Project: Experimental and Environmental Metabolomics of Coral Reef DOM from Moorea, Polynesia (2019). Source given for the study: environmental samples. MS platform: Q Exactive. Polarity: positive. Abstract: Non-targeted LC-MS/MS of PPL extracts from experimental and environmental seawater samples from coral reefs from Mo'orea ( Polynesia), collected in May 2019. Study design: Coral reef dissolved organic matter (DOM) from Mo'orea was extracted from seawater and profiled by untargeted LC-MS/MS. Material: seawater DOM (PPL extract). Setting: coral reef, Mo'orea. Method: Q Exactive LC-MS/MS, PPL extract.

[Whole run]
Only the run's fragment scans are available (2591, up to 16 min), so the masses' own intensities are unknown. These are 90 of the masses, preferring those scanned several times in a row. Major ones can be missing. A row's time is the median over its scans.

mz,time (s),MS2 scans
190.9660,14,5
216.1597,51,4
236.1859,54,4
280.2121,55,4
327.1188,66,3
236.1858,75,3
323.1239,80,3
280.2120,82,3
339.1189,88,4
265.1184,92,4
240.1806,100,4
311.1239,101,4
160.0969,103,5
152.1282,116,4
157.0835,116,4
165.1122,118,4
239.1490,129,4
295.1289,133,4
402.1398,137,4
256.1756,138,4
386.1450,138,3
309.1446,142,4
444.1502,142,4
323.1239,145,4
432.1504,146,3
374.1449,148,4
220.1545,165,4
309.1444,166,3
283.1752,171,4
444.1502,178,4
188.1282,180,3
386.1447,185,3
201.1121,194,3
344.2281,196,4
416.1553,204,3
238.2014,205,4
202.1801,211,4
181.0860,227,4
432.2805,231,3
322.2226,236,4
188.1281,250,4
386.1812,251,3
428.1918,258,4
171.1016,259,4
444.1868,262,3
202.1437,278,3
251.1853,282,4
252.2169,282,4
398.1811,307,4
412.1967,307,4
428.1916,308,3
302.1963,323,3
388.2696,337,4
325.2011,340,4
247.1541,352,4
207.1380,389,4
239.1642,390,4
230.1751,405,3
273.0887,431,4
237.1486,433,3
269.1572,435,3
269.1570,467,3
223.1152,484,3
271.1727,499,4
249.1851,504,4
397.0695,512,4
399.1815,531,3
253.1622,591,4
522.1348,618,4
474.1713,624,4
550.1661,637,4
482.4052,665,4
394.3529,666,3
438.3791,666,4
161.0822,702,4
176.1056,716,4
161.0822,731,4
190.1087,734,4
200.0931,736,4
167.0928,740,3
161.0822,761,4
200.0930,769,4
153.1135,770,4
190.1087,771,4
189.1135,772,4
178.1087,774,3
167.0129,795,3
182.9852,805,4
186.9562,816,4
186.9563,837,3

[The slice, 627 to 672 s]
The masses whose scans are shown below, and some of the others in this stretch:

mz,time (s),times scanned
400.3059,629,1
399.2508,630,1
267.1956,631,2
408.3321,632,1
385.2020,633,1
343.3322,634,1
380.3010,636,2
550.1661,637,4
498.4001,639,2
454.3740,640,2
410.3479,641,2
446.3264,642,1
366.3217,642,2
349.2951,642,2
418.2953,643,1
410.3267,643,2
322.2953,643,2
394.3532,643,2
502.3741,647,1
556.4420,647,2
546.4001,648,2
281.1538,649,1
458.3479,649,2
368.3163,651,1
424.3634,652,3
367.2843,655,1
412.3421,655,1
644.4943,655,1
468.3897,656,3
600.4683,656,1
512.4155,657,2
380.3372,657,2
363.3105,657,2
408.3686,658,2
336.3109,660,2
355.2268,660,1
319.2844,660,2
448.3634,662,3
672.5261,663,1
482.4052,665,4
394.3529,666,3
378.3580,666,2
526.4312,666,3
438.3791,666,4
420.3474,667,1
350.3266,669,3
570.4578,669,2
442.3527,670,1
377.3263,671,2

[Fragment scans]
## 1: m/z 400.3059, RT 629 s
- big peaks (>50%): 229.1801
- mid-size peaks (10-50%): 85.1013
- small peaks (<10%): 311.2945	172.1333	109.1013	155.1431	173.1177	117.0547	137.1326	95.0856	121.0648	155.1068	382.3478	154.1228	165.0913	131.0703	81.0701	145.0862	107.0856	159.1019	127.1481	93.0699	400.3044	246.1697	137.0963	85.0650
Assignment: Ion formula probably C22H42NO5+.
Fragment ions:
- 85.1013: C6H13+
- 229.1801: C13H25O3+
- 311.2945: C20H39O2+ (C2H3NO3 lost)
- 400.3044: C22H42NO5+ (precursor)

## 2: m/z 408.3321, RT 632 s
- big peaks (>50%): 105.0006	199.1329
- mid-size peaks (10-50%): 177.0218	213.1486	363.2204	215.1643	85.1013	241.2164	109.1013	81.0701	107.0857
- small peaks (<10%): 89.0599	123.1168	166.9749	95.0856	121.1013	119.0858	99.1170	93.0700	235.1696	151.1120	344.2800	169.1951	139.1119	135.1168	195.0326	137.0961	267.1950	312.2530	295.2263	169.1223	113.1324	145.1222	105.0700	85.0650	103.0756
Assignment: Likely formula C21H42O6 ([M+NH4]+, ion C21H46NO6+). A better scan would help confirm this.
Fragment ions:
- 81.0701: C6H9+
- 85.0650: C5H9O+
- 85.1013: C6H13+
- 93.0700: C7H9+
- 95.0856: C7H11+
- 99.1170: C7H15+
- 103.0756: C5H11O2+
- 105.0700: C8H9+
- 107.0857: C8H11+
- 109.1013: C8H13+
- 113.1324: C8H17+
- 119.0858: C9H11+
- 123.1168: C9H15+
- 135.1168: C10H15+
- 137.0961: C9H13O+
- 139.1119: C9H15O+
- 145.1222: C8H17O2+
- 151.1120: C10H15O+
- 169.1223: C10H17O2+
- 169.1951: C12H25+
- 199.1329: C11H19O3+
- 213.1486: C12H21O3+
- 215.1643: C12H23O3+
- 295.2263: C18H31O3+
- 312.2530: C18H34NO3+
- 344.2800: C19H38NO4+

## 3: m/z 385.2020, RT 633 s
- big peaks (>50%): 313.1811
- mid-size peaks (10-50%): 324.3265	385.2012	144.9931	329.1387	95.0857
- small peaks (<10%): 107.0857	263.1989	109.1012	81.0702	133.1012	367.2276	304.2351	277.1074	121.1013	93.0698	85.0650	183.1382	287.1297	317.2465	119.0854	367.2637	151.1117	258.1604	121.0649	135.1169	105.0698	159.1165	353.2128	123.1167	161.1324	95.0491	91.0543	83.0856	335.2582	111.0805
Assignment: Likely formula C18H34O5S ([M+Na]+, ion C18H34NaO5S+).
Fragment ions:
- 81.0702: C6H9+
- 85.0650: C5H9O+
- 93.0698: C7H9+
- 95.0491: C6H7O+
- 95.0857: C7H11+
- 105.0698: C8H9+
- 107.0857: C8H11+
- 109.1012: C8H13+
- 119.0854: C9H11+
- 121.0649: C8H9O+
- 123.1167: C9H15+
- 133.1012: C10H13+
- 135.1169: C10H15+
- 144.9931: C3H6NaO3S+
- 151.1117: C10H15O+
- 159.1165: C12H15+
- 161.1324: C12H17+
- 183.1382: C11H19O2+
- 263.1989: C15H28NaO2+
- 277.1074: C10H22NaO5S+
- 287.1297: C12H24NaO4S+ (C6H10O lost)
- 313.1811: C15H30NaO3S+ (C3H4O2 lost)
- 329.1387: C14H26NaO5S+ (C4H8 lost)
- 385.2012: C18H34NaO5S+ (precursor)

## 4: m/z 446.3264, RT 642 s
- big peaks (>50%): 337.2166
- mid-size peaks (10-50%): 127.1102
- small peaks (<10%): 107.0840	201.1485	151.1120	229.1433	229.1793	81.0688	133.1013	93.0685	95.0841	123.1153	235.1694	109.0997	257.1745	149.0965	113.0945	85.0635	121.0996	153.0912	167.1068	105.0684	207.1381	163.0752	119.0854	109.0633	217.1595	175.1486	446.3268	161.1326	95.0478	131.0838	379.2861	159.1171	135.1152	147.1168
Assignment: Small ions: 151.1120 C10H15O+, 133.1013 C10H13+. Formula candidates: C27H44NO4+, score 0.27. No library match.

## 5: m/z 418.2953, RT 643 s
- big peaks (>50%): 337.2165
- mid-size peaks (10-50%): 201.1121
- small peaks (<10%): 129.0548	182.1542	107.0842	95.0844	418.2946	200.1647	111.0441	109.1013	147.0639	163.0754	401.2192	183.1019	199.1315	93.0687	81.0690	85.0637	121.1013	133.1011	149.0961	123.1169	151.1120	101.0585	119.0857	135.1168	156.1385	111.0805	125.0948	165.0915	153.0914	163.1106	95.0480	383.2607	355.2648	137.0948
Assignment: Ion formula probably C25H40NO4+.
Fragment ions:
- 81.0690: C6H9+
- 109.1013: C8H13+
- 111.0441: C6H7O2+
- 129.0548: C6H9O3+
- 163.0754: C10H11O2+
- 182.1542: C11H20NO+
- 183.1019: C10H15O3+
- 200.1647: C11H22NO2+
- 201.1121: C10H17O4+
- 337.2165: C23H29O2+
- 418.2946: C25H40NO4+ (precursor)

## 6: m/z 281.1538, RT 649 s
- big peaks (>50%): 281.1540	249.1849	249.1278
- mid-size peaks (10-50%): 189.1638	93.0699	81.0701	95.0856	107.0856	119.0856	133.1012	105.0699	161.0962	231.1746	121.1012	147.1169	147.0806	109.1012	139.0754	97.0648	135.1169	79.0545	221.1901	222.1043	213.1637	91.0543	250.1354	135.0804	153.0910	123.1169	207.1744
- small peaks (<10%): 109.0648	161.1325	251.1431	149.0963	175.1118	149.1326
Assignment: Ion formula C19H21O2+; adduct and structure open.
Fragment ions:
- 79.0545: C6H7+
- 81.0701: C6H9+
- 91.0543: C7H7+
- 93.0699: C7H9+
- 95.0856: C7H11+
- 97.0648: C6H9O+
- 105.0699: C8H9+
- 107.0856: C8H11+
- 109.0648: C7H9O+
- 109.1012: C8H13+
- 119.0856: C9H11+
- 123.1169: C9H15+
- 133.1012: C10H13+
- 135.0804: C9H11O+
- 135.1169: C10H15+
- 139.0754: C8H11O2+
- 147.0806: C10H11O+
- 147.1169: C11H15+
- 149.0963: C10H13O+
- 149.1326: C11H17+
- 153.0910: C9H13O2+
- 161.0962: C11H13O+
- 161.1325: C12H17+
- 175.1118: C12H15O+
- 222.1043: C16H14O+•
- 249.1278: C18H17O+ (CH4O lost)
- 250.1354: C18H18O+•
- 251.1431: C18H19O+ (CH2O lost)
- 281.1540: C19H21O2+ (precursor)

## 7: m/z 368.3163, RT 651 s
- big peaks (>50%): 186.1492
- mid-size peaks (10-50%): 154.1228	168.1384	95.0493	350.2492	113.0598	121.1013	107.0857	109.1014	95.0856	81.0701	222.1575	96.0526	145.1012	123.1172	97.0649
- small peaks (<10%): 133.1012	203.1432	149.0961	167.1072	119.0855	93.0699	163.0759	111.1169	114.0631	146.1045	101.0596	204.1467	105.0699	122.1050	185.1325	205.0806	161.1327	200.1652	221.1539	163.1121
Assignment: Likely formula C22H41NO3 ([M+H]+, ion C22H42NO3+).
Fragment ions:
- 81.0701: C6H9+
- 93.0699: C7H9+
- 95.0493: C6H7O+
- 95.0856: C7H11+
- 97.0649: C6H9O+
- 101.0596: C5H9O2+
- 105.0699: C8H9+
- 107.0857: C8H11+
- 109.1014: C8H13+
- 111.1169: C8H15+
- 113.0598: C6H9O2+
- 119.0855: C9H11+
- 123.1172: C9H15+
- 133.1012: C10H13+
- 145.1012: C11H13+
- 149.0961: C10H13O+
- 154.1228: C9H16NO+
- 161.1327: C12H17+
- 163.0759: C10H11O2+
- 163.1121: C11H15O+
- 167.1072: C10H15O2+
- 168.1384: C10H18NO+
- 185.1325: C14H17+
- 186.1492: C10H20NO2+
- 200.1652: C11H22NO2+

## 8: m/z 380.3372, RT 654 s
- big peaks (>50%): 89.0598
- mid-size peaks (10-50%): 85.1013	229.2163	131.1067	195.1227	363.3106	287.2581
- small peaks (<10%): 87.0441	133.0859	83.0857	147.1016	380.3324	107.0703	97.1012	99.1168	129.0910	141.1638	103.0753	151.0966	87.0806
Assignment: [M+NH4]+ of C20H42O5: 3,6,9,12-Tetraoxatetracosan-1-ol, CCCCCCCCCCCCOCCOCCOCCOCCO, or an isomer much like it. Class: Organooxygen compounds.
Fragment ions:
- 83.0857: C6H11+
- 85.1013: C6H13+
- 87.0441: C4H7O2+
- 131.1067: C7H15O2+
- 195.1227: C8H19O5+
- 287.2581: C17H35O3+
- 363.3106: C20H43O5+ (NH3 lost)
Ranked candidates for C20H42O5 [M+NH4]+:
- 3,6,9,12-Tetraoxatetracosan-1-ol, CCCCCCCCCCCCOCCOCCOCCOCCO 0.33
- CCCCCCCCCCOCCOCCOCC(C)OCC(C)O (in silico) 0.07
- none of these 0.60

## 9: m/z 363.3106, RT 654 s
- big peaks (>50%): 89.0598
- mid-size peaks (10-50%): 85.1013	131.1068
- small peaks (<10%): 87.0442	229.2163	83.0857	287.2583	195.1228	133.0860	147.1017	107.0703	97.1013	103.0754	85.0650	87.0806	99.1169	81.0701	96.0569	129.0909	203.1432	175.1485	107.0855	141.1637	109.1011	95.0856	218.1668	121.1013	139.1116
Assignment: Comes out with scan 8, and together they fit one molecule, C20H42O5, as [M+NH4]+ there and [M+H]+ here. That would make the ion C20H43O5+.
Fragment ions:
- 83.0857: C6H11+
- 85.1013: C6H13+
- 87.0442: C4H7O2+
- 131.1068: C7H15O2+
- 229.2163: C14H29O2+
- 287.2583: C17H35O3+ (C3H8O2 lost)

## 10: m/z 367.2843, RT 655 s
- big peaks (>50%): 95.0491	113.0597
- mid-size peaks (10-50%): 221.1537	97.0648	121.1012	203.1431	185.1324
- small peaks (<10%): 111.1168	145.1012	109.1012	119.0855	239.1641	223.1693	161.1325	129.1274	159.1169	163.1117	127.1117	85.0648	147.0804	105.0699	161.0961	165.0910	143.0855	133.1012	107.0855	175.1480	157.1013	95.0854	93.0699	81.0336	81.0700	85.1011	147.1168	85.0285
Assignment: Ion formula C22H39O4+; adduct and structure open.
Fragment ions:
- 95.0491: C6H7O+
- 97.0648: C6H9O+
- 109.1012: C8H13+
- 111.1168: C8H15+
- 113.0597: C6H9O2+
- 119.0855: C9H11+
- 129.1274: C8H17O+
- 145.1012: C11H13+
- 159.1169: C12H15+
- 161.1325: C12H17+
- 163.1117: C11H15O+
- 185.1324: C14H17+
- 221.1537: C14H21O2+
- 223.1693: C14H23O2+
- 239.1641: C14H23O3+

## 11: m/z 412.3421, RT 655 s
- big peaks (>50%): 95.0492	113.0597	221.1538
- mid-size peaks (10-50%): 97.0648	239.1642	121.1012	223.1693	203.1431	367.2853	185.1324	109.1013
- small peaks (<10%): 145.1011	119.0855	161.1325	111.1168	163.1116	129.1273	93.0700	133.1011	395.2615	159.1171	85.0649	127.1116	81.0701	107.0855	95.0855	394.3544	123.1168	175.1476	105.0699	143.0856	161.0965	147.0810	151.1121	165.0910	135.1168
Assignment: Ion formula C24H46NO4+; adduct and structure open.
Fragment ions:
- 81.0701: C6H9+
- 85.0649: C5H9O+
- 93.0700: C7H9+
- 95.0492: C6H7O+
- 95.0855: C7H11+
- 97.0648: C6H9O+
- 107.0855: C8H11+
- 109.1013: C8H13+
- 111.1168: C8H15+
- 113.0597: C6H9O2+
- 119.0855: C9H11+
- 123.1168: C9H15+
- 127.1116: C8H15O+
- 129.1273: C8H17O+
- 133.1011: C10H13+
- 145.1011: C11H13+
- 159.1171: C12H15+
- 161.1325: C12H17+
- 163.1116: C11H15O+
- 185.1324: C14H17+
- 203.1431: C14H19O+
- 221.1538: C14H21O2+
- 223.1693: C14H23O2+
- 239.1642: C14H23O3+
- 367.2853: C22H39O4+ (C2H7N lost)

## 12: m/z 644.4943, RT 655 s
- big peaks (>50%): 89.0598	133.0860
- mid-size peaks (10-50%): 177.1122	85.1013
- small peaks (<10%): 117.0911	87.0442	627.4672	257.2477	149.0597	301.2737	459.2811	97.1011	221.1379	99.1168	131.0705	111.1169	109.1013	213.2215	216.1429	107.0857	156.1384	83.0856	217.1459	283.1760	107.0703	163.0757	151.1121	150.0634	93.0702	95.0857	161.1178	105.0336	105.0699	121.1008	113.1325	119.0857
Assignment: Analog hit: Polidocanol | CCCCCCCCCCCCOCCOCCOCCOCCOCCOCCOCCOCCOCCO | [M+NH4]+ | delta +44.0262 | +C2H4O. (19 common, 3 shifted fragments) Formula C32H66O11, [M+NH4]+. The link is tentative.
Fragment ions:
- 83.0856: C6H11+
- 85.1013: C6H13+
- 87.0442: C4H7O2+
- 89.0598: C4H9O2+
- 97.1011: C7H13+
- 99.1168: C7H15+
- 107.0703: C4H11O3+
- 111.1169: C8H15+
- 113.1325: C8H17+
- 117.0911: C6H13O2+
- 131.0705: C6H11O3+
- 133.0860: C6H13O3+
- 161.1178: C8H17O3+
- 177.1122: C8H17O4+
- 213.2215: C14H29O+
- 221.1379: C10H21O5+
- 257.2477: C16H33O2+
- 283.1760: C12H27O7+
- 301.2737: C18H37O3+
- 459.2811: C20H43O11+
- 627.4672: C32H67O11+ (NH3 lost)

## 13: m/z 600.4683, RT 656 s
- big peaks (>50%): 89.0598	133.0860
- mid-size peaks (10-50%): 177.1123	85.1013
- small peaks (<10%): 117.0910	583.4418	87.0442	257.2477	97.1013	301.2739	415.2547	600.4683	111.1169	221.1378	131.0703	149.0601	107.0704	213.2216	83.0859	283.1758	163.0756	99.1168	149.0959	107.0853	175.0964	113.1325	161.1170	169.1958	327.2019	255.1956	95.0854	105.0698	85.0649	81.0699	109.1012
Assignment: Likely formula C30H62O10 ([M+NH4]+, ion C30H66NO10+). Class: Organooxygen compounds.
Fragment ions:
- 85.1013: C6H13+
- 87.0442: C4H7O2+
- 89.0598: C4H9O2+
- 97.1013: C7H13+
- 117.0910: C6H13O2+
- 133.0860: C6H13O3+
- 177.1123: C8H17O4+
- 257.2477: C16H33O2+
- 301.2739: C18H37O3+
- 415.2547: C18H39O10+
- 583.4418: C30H63O10+ (NH3 lost)
- 600.4683: C30H66NO10+ (precursor)
Ranked candidates for C30H62O10 [M+NH4]+:
- CCCCCCCCCCOCC(C)OCC(C)OCCOCCOCCOCCOCCOCCOCCO 0.51
- Polidocanol, CCCCCCCCCCCCOCCOCCOCCOCCOCCOCCOCCOCCOCCO 0.03
- none of these 0.46

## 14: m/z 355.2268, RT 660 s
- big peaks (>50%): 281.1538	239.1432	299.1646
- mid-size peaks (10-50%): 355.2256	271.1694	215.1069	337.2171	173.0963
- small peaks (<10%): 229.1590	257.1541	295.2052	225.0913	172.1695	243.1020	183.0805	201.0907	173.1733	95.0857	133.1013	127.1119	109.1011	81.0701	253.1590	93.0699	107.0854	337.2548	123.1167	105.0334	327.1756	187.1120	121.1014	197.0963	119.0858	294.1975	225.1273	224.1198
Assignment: Ion formula C23H31O3+; adduct and structure open.
Fragment ions:
- 173.0963: C12H13O+
- 215.1069: C14H15O2+
- 225.0913: C15H13O2+
- 229.1590: C16H21O+
- 239.1432: C17H19O+
- 257.1541: C17H21O2+ (C6H10O lost)
- 271.1694: C18H23O2+ (C5H8O lost)
- 281.1538: C19H21O2+ (C4H10O lost)
- 295.2052: C21H27O+ (C2H4O2 lost)
- 299.1646: C19H23O3+ (C4H8 lost)
- 337.2171: C23H29O2+ (H2O lost)
- 355.2256: C23H31O3+ (precursor)

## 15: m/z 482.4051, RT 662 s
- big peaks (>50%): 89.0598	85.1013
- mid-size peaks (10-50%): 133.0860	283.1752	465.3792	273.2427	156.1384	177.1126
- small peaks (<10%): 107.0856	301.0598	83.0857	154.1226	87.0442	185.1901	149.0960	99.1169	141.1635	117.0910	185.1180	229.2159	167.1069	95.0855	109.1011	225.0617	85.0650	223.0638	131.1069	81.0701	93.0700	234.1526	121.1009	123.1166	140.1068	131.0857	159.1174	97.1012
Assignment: Likely formula C25H52O7 ([M+NH4]+, ion C25H56NO7+). Class: Organooxygen compounds.
Fragment ions:
- 83.0857: C6H11+
- 85.0650: C5H9O+
- 85.1013: C6H13+
- 87.0442: C4H7O2+
- 95.0855: C7H11+
- 99.1169: C7H15+
- 107.0856: C8H11+
- 109.1011: C8H13+
- 117.0910: C6H13O2+
- 131.1069: C7H15O2+
- 141.1635: C10H21+
- 149.0960: C10H13O+
- 154.1226: C9H16NO+
- 156.1384: C9H18NO+
- 167.1069: C10H15O2+
- 185.1180: C10H17O3+
- 185.1901: C12H25O+
- 229.2159: C14H29O2+
- 283.1752: C12H27O7+
- 465.3792: C25H53O7+ (NH3 lost)

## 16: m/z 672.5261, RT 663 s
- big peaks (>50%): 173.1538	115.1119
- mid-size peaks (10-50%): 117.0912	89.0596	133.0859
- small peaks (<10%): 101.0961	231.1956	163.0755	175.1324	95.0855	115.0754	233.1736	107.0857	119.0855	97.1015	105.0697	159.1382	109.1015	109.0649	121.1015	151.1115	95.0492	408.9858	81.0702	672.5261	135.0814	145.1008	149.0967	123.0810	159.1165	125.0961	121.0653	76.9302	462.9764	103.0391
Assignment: Likely formula C34H70O11 ([M+NH4]+, ion C34H74NO11+). Class: Organooxygen compounds.
Fragment ions:
- 81.0702: C6H9+
- 89.0596: C4H9O2+
- 95.0492: C6H7O+
- 95.0855: C7H11+
- 97.1015: C7H13+
- 101.0961: C6H13O+
- 105.0697: C8H9+
- 107.0857: C8H11+
- 109.0649: C7H9O+
- 109.1015: C8H13+
- 115.0754: C6H11O2+
- 115.1119: C7H15O+
- 117.0912: C6H13O2+
- 119.0855: C9H11+
- 133.0859: C6H13O3+
- 151.1115: C10H15O+
- 159.1382: C9H19O2+
- 163.0755: C10H11O2+
- 173.1538: C10H21O2+
- 175.1324: C9H19O3+
- 231.1956: C13H27O3+
- 672.5261: C34H74NO11+ (precursor)
Ranked candidates for C34H70O11 [M+NH4]+:
- CCCCOC(C)COC(C)COC(C)COC(C)COC(C)COC(C)COC(C)COC(C)COC(C)COC(C)CO 0.15
- CCCCOCC(C)OCC(C)OCC(C)OCC(C)OCC(C)OCC(C)OCC(C)OCC(C)OCC(C)OCC(C)O (in silico) 0.12
- none of these 0.73

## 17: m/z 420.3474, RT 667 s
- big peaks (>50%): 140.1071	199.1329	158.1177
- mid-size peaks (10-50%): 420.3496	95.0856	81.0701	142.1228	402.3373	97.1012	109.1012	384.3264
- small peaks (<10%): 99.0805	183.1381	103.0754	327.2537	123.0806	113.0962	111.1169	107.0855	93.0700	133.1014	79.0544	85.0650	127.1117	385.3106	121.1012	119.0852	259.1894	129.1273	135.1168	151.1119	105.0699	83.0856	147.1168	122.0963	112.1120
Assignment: Likely formula C26H45NO3 ([M+H]+, ion C26H46NO3+).
Fragment ions:
- 79.0544: C6H7+
- 81.0701: C6H9+
- 85.0650: C5H9O+
- 93.0700: C7H9+
- 95.0856: C7H11+
- 97.1012: C7H13+
- 99.0805: C6H11O+
- 103.0754: C5H11O2+
- 107.0855: C8H11+
- 109.1012: C8H13+
- 111.1169: C8H15+
- 113.0962: C7H13O+
- 119.0852: C9H11+
- 123.0806: C8H11O+
- 127.1117: C8H15O+
- 133.1014: C10H13+
- 140.1071: C8H14NO+
- 142.1228: C8H16NO+
- 158.1177: C8H16NO2+
- 183.1381: C11H19O2+
- 199.1329: C11H19O3+
- 384.3264: C26H42NO+ (2 H2O lost)
- 385.3106: C26H41O2+ (H2O + NH3 lost)
- 402.3373: C26H44NO2+ (H2O lost)
- 420.3496: C26H46NO3+ (precursor)

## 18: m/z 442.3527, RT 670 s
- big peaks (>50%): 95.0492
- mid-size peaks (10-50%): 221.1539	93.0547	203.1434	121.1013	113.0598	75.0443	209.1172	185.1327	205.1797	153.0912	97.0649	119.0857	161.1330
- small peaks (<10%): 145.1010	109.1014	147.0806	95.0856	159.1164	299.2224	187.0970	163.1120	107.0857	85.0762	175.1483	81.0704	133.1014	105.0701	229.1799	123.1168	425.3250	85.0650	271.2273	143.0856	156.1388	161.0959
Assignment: Ion formula C25H48NO5+; adduct and structure open.
Fragment ions:
- 75.0443: C3H7O2+
- 81.0704: C6H9+
- 85.0650: C5H9O+
- 93.0547: C3H9O3+
- 95.0492: C6H7O+
- 95.0856: C7H11+
- 97.0649: C6H9O+
- 105.0701: C8H9+
- 107.0857: C8H11+
- 109.1014: C8H13+
- 113.0598: C6H9O2+
- 119.0857: C9H11+
- 123.1168: C9H15+
- 133.1014: C10H13+
- 143.0856: C11H11+
- 145.1010: C11H13+
- 147.0806: C10H11O+
- 153.0912: C9H13O2+
- 156.1388: C9H18NO+
- 159.1164: C12H15+
- 161.0959: C11H13O+
- 161.1330: C12H17+
- 163.1120: C11H15O+
- 175.1483: C13H19+
- 185.1327: C14H17+
- 187.0970: C9H15O4+
- 203.1434: C14H19O+
- 205.1797: C11H25O3+
- 209.1172: C12H17O3+
- 221.1539: C14H21O2+
- 229.1799: C13H25O3+
- 271.2273: C16H31O3+
- 299.2224: C17H31O4+

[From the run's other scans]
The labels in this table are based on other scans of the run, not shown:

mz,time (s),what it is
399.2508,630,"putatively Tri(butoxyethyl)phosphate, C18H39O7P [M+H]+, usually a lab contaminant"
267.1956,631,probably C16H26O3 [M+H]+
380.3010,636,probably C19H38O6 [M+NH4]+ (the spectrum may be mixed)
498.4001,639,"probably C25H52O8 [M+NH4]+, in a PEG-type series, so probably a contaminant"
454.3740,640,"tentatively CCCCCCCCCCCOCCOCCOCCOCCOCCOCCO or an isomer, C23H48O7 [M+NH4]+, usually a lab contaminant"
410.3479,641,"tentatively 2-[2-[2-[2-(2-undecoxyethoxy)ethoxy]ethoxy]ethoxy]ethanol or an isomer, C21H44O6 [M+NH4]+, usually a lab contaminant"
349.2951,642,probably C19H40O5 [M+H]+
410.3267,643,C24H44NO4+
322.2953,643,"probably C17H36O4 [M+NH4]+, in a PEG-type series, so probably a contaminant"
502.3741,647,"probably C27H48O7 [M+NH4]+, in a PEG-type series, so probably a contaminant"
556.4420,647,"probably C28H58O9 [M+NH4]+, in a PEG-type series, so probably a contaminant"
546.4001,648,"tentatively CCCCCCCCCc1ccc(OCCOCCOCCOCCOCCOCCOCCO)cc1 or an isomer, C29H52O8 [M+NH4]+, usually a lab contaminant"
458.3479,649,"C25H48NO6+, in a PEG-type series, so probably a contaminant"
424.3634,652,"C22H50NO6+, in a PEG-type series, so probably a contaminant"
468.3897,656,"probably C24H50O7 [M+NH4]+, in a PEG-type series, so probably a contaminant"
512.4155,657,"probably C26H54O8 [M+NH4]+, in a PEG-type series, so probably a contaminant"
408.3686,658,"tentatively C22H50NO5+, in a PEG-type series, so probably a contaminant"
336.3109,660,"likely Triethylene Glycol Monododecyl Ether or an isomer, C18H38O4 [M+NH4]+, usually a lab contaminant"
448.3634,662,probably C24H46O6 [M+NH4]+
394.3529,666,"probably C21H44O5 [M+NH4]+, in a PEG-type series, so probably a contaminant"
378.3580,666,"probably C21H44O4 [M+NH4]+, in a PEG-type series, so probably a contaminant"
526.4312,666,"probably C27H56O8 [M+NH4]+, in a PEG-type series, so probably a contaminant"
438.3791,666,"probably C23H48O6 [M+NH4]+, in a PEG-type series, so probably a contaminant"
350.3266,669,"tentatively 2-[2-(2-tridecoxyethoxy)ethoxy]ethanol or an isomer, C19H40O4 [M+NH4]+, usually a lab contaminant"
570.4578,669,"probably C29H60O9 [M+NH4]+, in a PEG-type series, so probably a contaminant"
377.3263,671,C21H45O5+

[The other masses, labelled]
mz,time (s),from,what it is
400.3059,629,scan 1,"tentatively C22H42NO5+, in a PEG-type series, so probably a contaminant"
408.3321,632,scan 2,probably C21H42O6 [M+NH4]+
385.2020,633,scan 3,probably C18H34O5S [M+Na]+
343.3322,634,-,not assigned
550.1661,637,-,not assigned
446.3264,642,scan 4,not assigned
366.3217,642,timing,probably [M+NH4]+ of the molecule that gives 349.2951 (C19H40O5)
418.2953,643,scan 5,tentatively C25H40NO4+
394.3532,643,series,"probably a PEG-type polymer or detergent, one of a series with steps of C2H4O"
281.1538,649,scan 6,C19H21O2+
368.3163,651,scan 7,probably C22H41NO3 [M+H]+
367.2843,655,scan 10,C22H39O4+
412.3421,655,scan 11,C24H46NO4+
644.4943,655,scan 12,"probably C32H66O11 [M+NH4]+, in a PEG-type series, so probably a contaminant"
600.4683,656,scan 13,"probably C30H62O10 [M+NH4]+, in a PEG-type series, so probably a contaminant"
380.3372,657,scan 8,"3,6,9,12-Tetraoxatetracosan-1-ol or an isomer, C20H42O5 [M+NH4]+, usually a lab contaminant"
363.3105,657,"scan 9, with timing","probably [M+H]+ of the molecule that gives 380.3372 (3,6,9,12-Tetraoxatetracosan-1-ol or an isomer), usually a lab contaminant"
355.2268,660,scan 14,C23H31O3+
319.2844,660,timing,"probably [M+H]+ of the molecule that gives 336.3109 (likely Triethylene Glycol Monododecyl Ether or an isomer), usually a lab contaminant"
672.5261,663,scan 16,"probably C34H70O11 [M+NH4]+, in a PEG-type series, so probably a contaminant"
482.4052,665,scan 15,"probably C25H52O7 [M+NH4]+, in a PEG-type series, so probably a contaminant"
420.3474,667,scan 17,probably C26H45NO3 [M+H]+
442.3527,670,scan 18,C25H48NO5+

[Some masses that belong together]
- At 642 s, 2 masses probably come from one molecule, C19H40O5: 349.2951 [M+H]+ and 366.3217 [M+NH4]+.
- At 657 s, 2 masses probably come from one molecule, 3,6,9,12-Tetraoxatetracosan-1-ol or an isomer (C20H42O5), usually a lab contaminant: 380.3372 [M+NH4]+ and 363.3105 [M+H]+.
- At 660 s, 2 masses probably come from one molecule, likely Triethylene Glycol Monododecyl Ether or an isomer (C18H38O4), usually a lab contaminant: 336.3109 [M+NH4]+ and 319.2844 [M+H]+.